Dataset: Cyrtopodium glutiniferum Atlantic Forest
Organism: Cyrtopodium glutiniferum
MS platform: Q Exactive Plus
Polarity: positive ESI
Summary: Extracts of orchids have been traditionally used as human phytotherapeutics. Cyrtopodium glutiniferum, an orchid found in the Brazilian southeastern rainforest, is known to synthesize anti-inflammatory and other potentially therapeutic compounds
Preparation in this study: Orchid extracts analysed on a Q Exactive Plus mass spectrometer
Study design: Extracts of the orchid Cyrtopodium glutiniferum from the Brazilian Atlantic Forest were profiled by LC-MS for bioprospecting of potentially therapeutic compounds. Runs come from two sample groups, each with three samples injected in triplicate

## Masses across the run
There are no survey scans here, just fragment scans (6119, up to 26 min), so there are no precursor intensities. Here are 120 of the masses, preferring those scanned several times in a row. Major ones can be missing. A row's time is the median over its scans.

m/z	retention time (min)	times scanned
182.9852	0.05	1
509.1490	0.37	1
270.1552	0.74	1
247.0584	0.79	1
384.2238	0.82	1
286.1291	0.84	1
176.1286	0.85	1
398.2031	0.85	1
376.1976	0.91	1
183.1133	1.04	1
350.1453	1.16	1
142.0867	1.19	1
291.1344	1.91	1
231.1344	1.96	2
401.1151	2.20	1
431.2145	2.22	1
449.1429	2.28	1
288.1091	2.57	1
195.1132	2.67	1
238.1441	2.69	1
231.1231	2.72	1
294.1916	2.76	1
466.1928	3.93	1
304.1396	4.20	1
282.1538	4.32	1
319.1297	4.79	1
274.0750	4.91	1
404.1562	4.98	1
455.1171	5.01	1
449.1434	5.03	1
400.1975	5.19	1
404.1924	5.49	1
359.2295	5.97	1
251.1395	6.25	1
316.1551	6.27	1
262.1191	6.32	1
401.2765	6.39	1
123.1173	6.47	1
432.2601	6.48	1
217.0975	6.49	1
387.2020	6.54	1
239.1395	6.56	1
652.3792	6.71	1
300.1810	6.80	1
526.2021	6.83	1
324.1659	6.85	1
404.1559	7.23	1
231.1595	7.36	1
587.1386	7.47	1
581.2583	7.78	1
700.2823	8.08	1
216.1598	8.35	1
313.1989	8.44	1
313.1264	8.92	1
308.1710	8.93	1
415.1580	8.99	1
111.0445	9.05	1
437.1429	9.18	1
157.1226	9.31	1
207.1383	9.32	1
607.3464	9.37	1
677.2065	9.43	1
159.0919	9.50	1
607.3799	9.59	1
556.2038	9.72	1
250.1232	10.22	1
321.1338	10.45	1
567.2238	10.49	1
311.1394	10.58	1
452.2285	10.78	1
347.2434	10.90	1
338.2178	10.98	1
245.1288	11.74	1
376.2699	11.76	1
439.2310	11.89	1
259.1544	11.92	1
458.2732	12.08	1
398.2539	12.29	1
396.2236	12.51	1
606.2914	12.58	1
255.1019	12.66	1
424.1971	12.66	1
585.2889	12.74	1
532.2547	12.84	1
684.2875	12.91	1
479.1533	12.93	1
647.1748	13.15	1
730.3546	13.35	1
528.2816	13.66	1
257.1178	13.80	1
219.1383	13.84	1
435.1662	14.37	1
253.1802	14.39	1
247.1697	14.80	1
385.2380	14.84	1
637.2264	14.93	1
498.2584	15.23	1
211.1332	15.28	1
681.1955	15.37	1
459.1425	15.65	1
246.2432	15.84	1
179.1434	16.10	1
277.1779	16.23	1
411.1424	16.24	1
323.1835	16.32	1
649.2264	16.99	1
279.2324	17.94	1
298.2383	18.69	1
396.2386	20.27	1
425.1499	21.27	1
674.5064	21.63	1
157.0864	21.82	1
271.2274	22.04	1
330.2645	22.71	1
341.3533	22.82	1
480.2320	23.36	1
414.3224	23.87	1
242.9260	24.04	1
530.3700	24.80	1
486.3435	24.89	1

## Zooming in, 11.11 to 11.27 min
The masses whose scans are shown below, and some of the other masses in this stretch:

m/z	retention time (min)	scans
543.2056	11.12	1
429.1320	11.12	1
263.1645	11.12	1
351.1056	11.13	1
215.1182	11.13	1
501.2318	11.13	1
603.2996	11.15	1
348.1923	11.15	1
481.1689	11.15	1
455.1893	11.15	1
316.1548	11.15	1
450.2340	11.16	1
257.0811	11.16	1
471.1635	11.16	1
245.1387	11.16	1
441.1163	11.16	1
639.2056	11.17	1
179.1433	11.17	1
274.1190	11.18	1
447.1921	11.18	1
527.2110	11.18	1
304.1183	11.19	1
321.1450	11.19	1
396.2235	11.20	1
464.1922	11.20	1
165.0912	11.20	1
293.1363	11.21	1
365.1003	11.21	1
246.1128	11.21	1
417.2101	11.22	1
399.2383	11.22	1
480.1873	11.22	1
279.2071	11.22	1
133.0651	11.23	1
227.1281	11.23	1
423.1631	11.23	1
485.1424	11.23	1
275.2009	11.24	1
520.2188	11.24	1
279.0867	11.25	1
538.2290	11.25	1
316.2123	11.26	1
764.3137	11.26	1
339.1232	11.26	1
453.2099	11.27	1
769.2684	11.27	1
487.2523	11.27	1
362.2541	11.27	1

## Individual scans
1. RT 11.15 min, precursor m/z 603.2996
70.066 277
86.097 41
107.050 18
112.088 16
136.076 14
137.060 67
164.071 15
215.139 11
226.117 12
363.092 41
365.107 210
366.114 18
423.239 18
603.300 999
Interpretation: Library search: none. Formula: undetermined. Fragments with one fitting formula: 136.076 C8H10NO+, 112.088 C5H10N3+, 107.050 C7H7O+, 86.097 C5H12N+, 70.066 C4H8N+.

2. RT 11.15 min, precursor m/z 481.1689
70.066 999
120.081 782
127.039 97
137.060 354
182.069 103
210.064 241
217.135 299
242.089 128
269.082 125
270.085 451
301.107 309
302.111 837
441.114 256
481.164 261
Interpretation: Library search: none. Formula: undetermined. Losses from the precursor: C6H12O6 to 301.107. Fragments with one fitting formula: 120.081 C8H10N+.

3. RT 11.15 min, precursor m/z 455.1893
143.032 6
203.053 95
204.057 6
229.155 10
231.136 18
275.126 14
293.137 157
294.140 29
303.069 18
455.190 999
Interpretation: Ion C20H32NaO10+, likely [M+Na]+ of C20H32O10; structure open.
Fragment ions: 455.190: C20H32NaO10+ precursor | 293.137: C14H22NaO5+ loss of C6H10O5 | 275.126: C14H20NaO4+ loss of C6H12O6 | 231.136: C13H20NaO2+ | 203.053: C6H12NaO6+

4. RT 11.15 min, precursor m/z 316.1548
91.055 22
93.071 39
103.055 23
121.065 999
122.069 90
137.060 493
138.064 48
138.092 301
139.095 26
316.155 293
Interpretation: The ion is C18H22NO4+.
Fragment ions: 316.155: C18H22NO4+ precursor | 138.092: C8H12NO+ loss of C10H10O3 | 137.060: C8H9O2+ loss of C10H13NO2 | 121.065: C8H9O+ loss of C10H13NO3

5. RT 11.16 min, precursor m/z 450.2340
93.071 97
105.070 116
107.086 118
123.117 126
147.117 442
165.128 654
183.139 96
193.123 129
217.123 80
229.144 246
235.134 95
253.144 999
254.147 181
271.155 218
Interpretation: Appears at about the same time as scan 3, and together they fit one molecule, C20H32O10, as [M+Na]+ there and [M+NH4]+ here. The ion is then C20H36NO10+.
Fragment ions: 271.155: C14H23O5+ loss of C6H13NO5 | 253.144: C14H21O4+ loss of C6H15NO6 | 235.134: C14H19O3+ | 229.144: C12H21O4+ | 217.123: C14H17O2+ | 193.123: C12H17O2+ | 183.139: C11H19O2+ | 165.128: C11H17O+ | 147.117: C11H15+ | 123.117: C9H15+ | 107.086: C8H11+ | 105.070: C8H9+ | 93.071: C7H9+

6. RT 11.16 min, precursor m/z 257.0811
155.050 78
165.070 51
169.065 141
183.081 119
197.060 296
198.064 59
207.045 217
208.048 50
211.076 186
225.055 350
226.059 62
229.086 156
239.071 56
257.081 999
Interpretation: The ion is C15H13O4+.
Fragment ions: 257.081: C15H13O4+ precursor | 239.071: C15H11O3+ loss of H2O | 229.086: C14H13O3+ loss of CO | 225.055: C14H9O3+ loss of CH4O | 211.076: C14H11O2+ loss of CH2O2 | 197.060: C13H9O2+ loss of C2H4O2 | 183.081: C13H11O+ loss of C2H2O3 | 169.065: C12H9O+ loss of C3H4O3 | 165.070: C13H9+ loss of C2H4O4 | 155.050: C11H7O+ loss of C4H6O3

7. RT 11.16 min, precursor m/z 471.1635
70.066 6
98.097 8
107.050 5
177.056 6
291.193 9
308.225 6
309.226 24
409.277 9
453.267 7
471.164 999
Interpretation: Comes out with scan 3, and the two masses fit one molecule, C20H32O10, as [M+Na]+ there and [M+K]+ here. Without that clue: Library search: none. Formula: undetermined. Fragments with one fitting formula: 107.050 C7H7O+, 98.097 C6H12N+, 70.066 C4H8N+.

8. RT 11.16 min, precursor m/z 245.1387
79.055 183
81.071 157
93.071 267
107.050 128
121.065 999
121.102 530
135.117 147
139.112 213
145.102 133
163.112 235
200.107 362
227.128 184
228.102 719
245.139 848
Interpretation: The ion is C12H21O5+.
Fragment ions: 245.139: C12H21O5+ precursor | 227.128: C12H19O4+ loss of H2O | 163.112: C11H15O+ | 145.102: C11H13+ | 139.112: C9H15O+ loss of C3H6O4 | 135.117: C10H15+ loss of C2H6O5 | 121.102: C9H13+ loss of C3H8O5 | 121.065: C8H9O+ | 107.050: C7H7O+ | 93.071: C7H9+ loss of C5H12O5 | 81.071: C6H9+ loss of C6H12O5 | 79.055: C6H7+ loss of C6H14O5

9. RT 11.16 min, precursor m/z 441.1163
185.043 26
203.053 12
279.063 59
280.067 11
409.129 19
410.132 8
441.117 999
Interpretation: Ion C21H22NaO9+, likely [M+Na]+ of C21H22O9; structure open.

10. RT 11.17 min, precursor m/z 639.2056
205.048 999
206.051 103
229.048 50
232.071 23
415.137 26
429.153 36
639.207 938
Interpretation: Ion C31H36NaO13+, likely [M+Na]+ of C31H36O13; structure open.
Fragment ions: 639.207: C31H36NaO13+ precursor | 229.048: C11H10NaO4+ | 205.048: C9H10NaO4+

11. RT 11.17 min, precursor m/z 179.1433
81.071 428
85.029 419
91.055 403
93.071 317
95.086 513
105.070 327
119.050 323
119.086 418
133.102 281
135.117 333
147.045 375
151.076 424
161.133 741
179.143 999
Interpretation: Precursor ion composition C12H19O+; no structure assigned.
Fragment ions: 179.143: C12H19O+ precursor | 161.133: C12H17+ loss of H2O | 135.117: C10H15+ loss of C2H4O | 133.102: C10H13+ loss of C2H6O | 119.086: C9H11+ loss of C3H8O | 105.070: C8H9+ loss of C4H10O | 95.086: C7H11+ loss of C5H8O | 93.071: C7H9+ loss of C5H10O | 91.055: C7H7+ loss of C5H12O | 81.071: C6H9+ loss of C6H10O

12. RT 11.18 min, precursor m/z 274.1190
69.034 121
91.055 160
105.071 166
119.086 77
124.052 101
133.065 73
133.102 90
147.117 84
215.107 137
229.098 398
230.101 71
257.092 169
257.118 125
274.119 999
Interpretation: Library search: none. Formula: undetermined. Losses from the precursor: NH3 to 257.092, CH3NO to 229.098. Fragments with one fitting formula: 147.117 C11H15+, 133.102 C10H13+, 119.086 C9H11+, 105.071 C8H9+, 91.055 C7H7+.

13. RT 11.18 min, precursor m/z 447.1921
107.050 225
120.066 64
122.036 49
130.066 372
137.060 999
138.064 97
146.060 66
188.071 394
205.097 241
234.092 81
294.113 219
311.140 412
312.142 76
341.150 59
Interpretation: Ion C26H27N2O5+, likely [M+H]+ of C26H26N2O5; structure open.
Fragment ions: 311.140: C18H19N2O3+ loss of C8H8O2 | 294.113: C18H16NO3+ loss of C8H11NO2 | 234.092: C16H12NO+ | 205.097: C11H13N2O2+ | 188.071: C11H10NO2+ | 146.060: C9H8NO+ | 137.060: C8H9O2+ | 130.066: C9H8N+ | 120.066: C4H10NO3+ | 107.050: C7H7O+

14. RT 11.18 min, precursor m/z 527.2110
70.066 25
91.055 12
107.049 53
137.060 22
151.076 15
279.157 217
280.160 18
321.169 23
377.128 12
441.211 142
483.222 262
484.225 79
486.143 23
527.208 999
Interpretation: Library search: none. Formula: undetermined. Losses from the precursor: CO2 to 483.222, C3H2O3 to 441.211. Fragments with one fitting formula: 107.049 C7H7O+, 70.066 C4H8N+.

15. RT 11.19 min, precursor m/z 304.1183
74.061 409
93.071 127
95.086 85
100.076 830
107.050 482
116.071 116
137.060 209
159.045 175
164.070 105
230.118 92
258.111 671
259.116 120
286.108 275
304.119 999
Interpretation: Best ion formula, uncertain: C16H18NO5+. This scan alone may not settle the call.
Fragment ions: 304.119: C16H18NO5+ precursor | 159.045: C10H7O2+ loss of C6H11NO3 | 137.060: C8H9O2+ loss of C8H9NO3 | 116.071: C5H10NO2+ loss of C11H8O3 | 107.050: C7H7O+ loss of C9H11NO4 | 100.076: C5H10NO+ | 95.086: C7H11+ | 93.071: C7H9+ | 74.061: C3H8NO+

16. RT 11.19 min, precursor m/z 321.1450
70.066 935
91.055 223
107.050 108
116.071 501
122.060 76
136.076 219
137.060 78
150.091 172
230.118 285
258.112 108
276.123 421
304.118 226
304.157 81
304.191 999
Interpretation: Best ion formula, uncertain: C16H21N2O5+.
Fragment ions: 230.118: C14H16NO2+ loss of C2H5NO3 | 150.091: C9H12NO+ loss of C7H9NO4 | 137.060: C8H9O2+ loss of C8H12N2O3 | 136.076: C8H10NO+ loss of C8H11NO4 | 122.060: C7H8NO+ loss of C9H13NO4 | 116.071: C5H10NO2+ | 107.050: C7H7O+ | 91.055: C7H7+ | 70.066: C4H8N+

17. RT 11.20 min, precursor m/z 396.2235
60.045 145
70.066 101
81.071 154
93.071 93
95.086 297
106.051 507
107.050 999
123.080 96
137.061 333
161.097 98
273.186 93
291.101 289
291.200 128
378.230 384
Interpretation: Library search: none. Formula: undetermined. Fragments with one fitting formula: 137.061 C8H9O2+, 107.050 C7H7O+, 106.051 C3H8NO3+, 95.086 C7H11+, 93.071 C7H9+, 81.071 C6H9+, 70.066 C4H8N+.

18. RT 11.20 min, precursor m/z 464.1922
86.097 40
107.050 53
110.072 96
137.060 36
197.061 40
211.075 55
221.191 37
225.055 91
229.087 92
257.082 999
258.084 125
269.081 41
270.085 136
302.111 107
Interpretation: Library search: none. Formula: undetermined. Fragments with one fitting formula: 110.072 C5H8N3+, 107.050 C7H7O+.

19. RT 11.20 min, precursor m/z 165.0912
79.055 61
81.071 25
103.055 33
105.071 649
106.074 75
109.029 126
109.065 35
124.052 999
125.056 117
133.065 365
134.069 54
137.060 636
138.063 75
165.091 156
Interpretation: Ion C10H13O2+, likely [M+H]+ of C10H12O2; structure open.
Fragment ions: 165.091: C10H13O2+ precursor | 137.060: C8H9O2+ loss of C2H4 | 133.065: C9H9O+ loss of CH4O | 124.052: C7H8O2+• | 109.029: C6H5O2+ loss of C4H8 | 105.071: C8H9+ loss of C2H4O2 | 79.055: C6H7+ loss of C4H6O2

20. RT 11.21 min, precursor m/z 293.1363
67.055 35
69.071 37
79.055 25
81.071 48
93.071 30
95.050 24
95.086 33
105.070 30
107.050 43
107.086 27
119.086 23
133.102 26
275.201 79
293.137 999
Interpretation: Ion C14H22NaO5+, likely [M+Na]+ of C14H22O5; structure open.
Fragment ions: 293.137: C14H22NaO5+ precursor | 133.102: C10H13+ loss of C4H9NaO5 | 119.086: C9H11+ loss of C5H11NaO5 | 107.086: C8H11+ loss of C6H11NaO5 | 107.050: C7H7O+ loss of C7H15NaO4 | 105.070: C8H9+ loss of C6H13NaO5 | 95.086: C7H11+ loss of C7H11NaO5 | 95.050: C6H7O+ loss of C8H15NaO4 | 93.071: C7H9+ | 81.071: C6H9+ | 79.055: C6H7+ | 69.071: C5H9+ | 67.055: C5H7+

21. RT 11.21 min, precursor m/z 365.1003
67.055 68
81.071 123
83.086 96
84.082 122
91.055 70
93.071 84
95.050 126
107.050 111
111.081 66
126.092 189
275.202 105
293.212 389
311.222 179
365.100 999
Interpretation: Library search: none. Formula: undetermined. Fragments with one fitting formula: 126.092 C7H12NO+, 111.081 C7H11O+, 107.050 C7H7O+, 95.050 C6H7O+, 93.071 C7H9+, 91.055 C7H7+, 84.082 C5H10N+, 83.086 C6H11+, 81.071 C6H9+, 67.055 C5H7+.

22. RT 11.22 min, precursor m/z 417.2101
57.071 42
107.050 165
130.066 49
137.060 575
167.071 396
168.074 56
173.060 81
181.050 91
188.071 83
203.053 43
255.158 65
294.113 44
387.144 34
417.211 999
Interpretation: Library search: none. Formula: undetermined. Losses from the precursor: C6H10O5 to 255.158. Fragments with one fitting formula: 130.066 C9H8N+, 107.050 C7H7O+.

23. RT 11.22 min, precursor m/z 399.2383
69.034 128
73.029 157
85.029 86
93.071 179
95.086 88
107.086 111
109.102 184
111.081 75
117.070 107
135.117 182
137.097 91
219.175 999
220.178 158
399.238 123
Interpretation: Ion C21H35O7+, likely [M+H]+ of C21H34O7; structure open. Class: Prenol lipids.
Fragment ions: 399.238: C21H35O7+ precursor | 219.175: C15H23O+ loss of C6H12O6 | 137.097: C9H13O+ | 135.117: C10H15+ | 117.070: C9H9+ | 111.081: C7H11O+ | 109.102: C8H13+ | 107.086: C8H11+ | 95.086: C7H11+ | 93.071: C7H9+ | 85.029: C4H5O2+ | 73.029: C3H5O2+ | 69.034: C4H5O+

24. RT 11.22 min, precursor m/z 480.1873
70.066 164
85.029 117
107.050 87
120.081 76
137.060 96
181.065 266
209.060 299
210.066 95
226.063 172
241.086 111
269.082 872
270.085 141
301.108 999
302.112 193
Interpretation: Ion C23H30NO10+, likely [M+NH4]+ of C23H26O10; structure open.
Fragment ions: 301.108: C17H17O5+ loss of C6H13NO5 | 269.082: C16H13O4+ | 226.063: C14H10O3+• | 209.060: C14H9O2+ | 181.065: C13H9O+ | 137.060: C8H9O2+ | 107.050: C7H7O+ | 85.029: C4H5O2+

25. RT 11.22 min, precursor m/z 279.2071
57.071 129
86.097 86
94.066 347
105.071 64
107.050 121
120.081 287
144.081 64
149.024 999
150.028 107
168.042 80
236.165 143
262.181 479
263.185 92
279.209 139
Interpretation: Best ion formula, uncertain: C16H27N2O2+.
Fragment ions: 279.209: C16H27N2O2+ precursor | 262.181: C16H24NO2+ loss of NH3 | 236.165: C14H22NO2+ loss of C2H5N | 144.081: C10H10N+ | 120.081: C8H10N+ loss of C8H17NO2 | 107.050: C7H7O+ loss of C9H20N2O | 105.071: C8H9+ loss of C8H18N2O2 | 94.066: C6H8N+ loss of C10H19NO2 | 86.097: C5H12N+ loss of C11H15NO2 | 57.071: C4H9+

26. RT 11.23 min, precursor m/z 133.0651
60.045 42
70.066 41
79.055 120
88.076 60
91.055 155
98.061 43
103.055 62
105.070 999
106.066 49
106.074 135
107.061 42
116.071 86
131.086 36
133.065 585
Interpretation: The ion is C9H9O+. This scan alone may not settle the call.
Fragment ions: 133.065: C9H9O+ precursor | 105.070: C8H9+ loss of CO | 103.055: C8H7+ loss of CH2O | 91.055: C7H7+ loss of C2H2O | 79.055: C6H7+ loss of C3H2O

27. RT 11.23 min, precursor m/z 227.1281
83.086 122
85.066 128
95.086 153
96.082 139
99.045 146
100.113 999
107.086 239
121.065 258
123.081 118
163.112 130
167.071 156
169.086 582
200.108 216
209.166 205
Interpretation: Ion C12H19O4+, likely [M+H]+ of C12H18O4; structure open.
Fragment ions: 169.086: C9H13O3+ loss of C3H6O | 167.071: C9H11O3+ loss of C3H8O | 163.112: C11H15O+ loss of CH2O2 + H2O | 123.081: C8H11O+ loss of C4H8O3 | 121.065: C8H9O+ loss of C4H10O3 | 107.086: C8H11+ loss of C4H8O4 | 99.045: C5H7O2+ loss of C7H12O2 | 95.086: C7H11+ loss of C5H8O4 | 85.066: C5H9O+ loss of C7H10O3 | 83.086: C6H11+ loss of C6H8O4

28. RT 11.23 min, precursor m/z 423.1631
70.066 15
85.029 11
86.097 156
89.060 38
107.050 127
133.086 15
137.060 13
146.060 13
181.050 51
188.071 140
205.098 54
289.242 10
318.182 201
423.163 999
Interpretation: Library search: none. Formula: undetermined. Fragments with one fitting formula: 133.086 C6H13O3+, 107.050 C7H7O+, 89.060 C4H9O2+, 86.097 C5H12N+, 85.029 C4H5O2+, 70.066 C4H8N+.

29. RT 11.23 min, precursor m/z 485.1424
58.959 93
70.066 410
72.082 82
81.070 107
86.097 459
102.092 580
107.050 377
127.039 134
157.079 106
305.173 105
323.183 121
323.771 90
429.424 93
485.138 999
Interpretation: Elutes with scan 24, and the two masses fit one molecule, C23H26O10, as [M+NH4]+ there and [M+Na]+ here. Without that clue: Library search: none. Formula: undetermined. Fragments with one fitting formula: 107.050 C7H7O+, 102.092 C5H12NO+, 86.097 C5H12N+, 81.070 C6H9+, 70.066 C4H8N+.

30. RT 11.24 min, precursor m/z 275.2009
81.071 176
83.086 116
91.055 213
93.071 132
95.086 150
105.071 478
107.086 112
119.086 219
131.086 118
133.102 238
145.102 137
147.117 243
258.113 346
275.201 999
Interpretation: The ion is C18H27O2+. Class: Fatty Acyls.
Fragment ions: 275.201: C18H27O2+ precursor | 147.117: C11H15+ loss of C7H12O2 | 145.102: C11H13+ loss of C7H14O2 | 133.102: C10H13+ loss of C8H14O2 | 131.086: C10H11+ loss of C8H16O2 | 119.086: C9H11+ loss of C9H16O2 | 107.086: C8H11+ loss of C10H16O2 | 105.071: C8H9+ loss of C10H18O2 | 95.086: C7H11+ loss of C11H16O2 | 93.071: C7H9+ loss of C11H18O2 | 91.055: C7H7+ loss of C11H20O2 | 83.086: C6H11+ loss of C12H16O2 | 81.071: C6H9+ loss of C12H18O2

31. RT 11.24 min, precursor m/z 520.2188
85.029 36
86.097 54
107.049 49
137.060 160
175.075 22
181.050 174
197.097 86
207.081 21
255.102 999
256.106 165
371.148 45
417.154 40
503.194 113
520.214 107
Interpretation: Ion C26H34NO10+, likely [M+NH4]+ of C26H30O10; structure open.
Fragment ions: 503.194: C26H31O10+ loss of NH3 | 255.102: C16H15O3+ | 197.097: C14H13O+ | 181.050: C9H9O4+ | 137.060: C8H9O2+ | 107.049: C7H7O+

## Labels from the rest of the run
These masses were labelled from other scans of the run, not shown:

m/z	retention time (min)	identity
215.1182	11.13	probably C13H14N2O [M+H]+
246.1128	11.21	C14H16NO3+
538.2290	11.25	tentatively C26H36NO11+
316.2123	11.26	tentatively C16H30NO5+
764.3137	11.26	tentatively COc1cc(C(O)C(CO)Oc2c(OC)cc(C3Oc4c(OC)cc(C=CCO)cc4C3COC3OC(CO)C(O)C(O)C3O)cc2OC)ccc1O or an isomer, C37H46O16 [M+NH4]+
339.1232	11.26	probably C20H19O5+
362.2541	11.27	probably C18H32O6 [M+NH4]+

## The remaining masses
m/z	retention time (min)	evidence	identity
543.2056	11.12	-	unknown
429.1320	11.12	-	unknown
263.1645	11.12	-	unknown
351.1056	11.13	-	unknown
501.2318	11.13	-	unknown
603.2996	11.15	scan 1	unknown
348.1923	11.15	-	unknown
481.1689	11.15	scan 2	unknown
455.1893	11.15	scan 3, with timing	probably [M+Na]+ of the molecule that gives 450.2340 (C20H32O10)
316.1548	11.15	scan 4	C18H22NO4+
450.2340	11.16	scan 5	probably C20H32O10 [M+NH4]+
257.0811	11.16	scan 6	C15H13O4+
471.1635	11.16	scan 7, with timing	probably [M+K]+ of the molecule that gives 450.2340 (C20H32O10)
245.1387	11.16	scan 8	C12H21O5+
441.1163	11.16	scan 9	probably C21H22O9 [M+Na]+
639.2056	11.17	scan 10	probably C31H36O13 [M+Na]+
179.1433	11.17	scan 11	C12H19O+
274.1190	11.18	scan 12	unknown
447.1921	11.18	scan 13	probably C26H26N2O5 [M+H]+
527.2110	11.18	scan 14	unknown
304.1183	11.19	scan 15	tentatively C16H18NO5+
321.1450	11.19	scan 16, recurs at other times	tentatively C16H21N2O5+ (perhaps background, or a peak's tail)
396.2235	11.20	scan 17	unknown
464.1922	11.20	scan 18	unknown
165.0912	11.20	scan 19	probably C10H12O2 [M+H]+
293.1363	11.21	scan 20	probably C14H22O5 [M+Na]+
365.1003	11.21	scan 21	unknown
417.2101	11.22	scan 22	unknown
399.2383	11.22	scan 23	probably C21H34O7 [M+H]+
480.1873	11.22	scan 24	probably C23H26O10 [M+NH4]+
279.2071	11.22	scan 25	tentatively C16H27N2O2+
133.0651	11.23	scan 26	probably C9H9O+
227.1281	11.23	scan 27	probably C12H18O4 [M+H]+
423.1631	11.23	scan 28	unknown
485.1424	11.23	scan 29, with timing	probably [M+Na]+ of the molecule that gives 480.1873 (C23H26O10)
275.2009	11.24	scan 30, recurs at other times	C18H27O2+ (perhaps background, or a peak's tail)
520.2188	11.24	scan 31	probably C26H30O10 [M+NH4]+
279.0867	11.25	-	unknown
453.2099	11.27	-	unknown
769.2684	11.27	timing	probably [M+Na]+ of the molecule that gives 764.3137 (C37H46O16)
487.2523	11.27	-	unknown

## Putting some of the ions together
- At 11.16 min, 3 masses probably come from one molecule, C20H32O10: 450.2340 [M+NH4]+, 455.1893 [M+Na]+ and 471.1635 [M+K]+.
- At 11.22 min, 2 masses probably come from one molecule, C23H26O10: 480.1873 [M+NH4]+ and 485.1424 [M+Na]+.
- At 11.26 min, 2 masses probably come from one molecule, tentatively COc1cc(C(O)C(CO)Oc2c(OC)cc(C3Oc4c(OC)cc(C=CCO)cc4C3COC3OC(CO)C(O)C(O)C3O)cc2OC)ccc1O or an isomer (C37H46O16): 764.3137 [M+NH4]+ and 769.2684 [M+Na]+.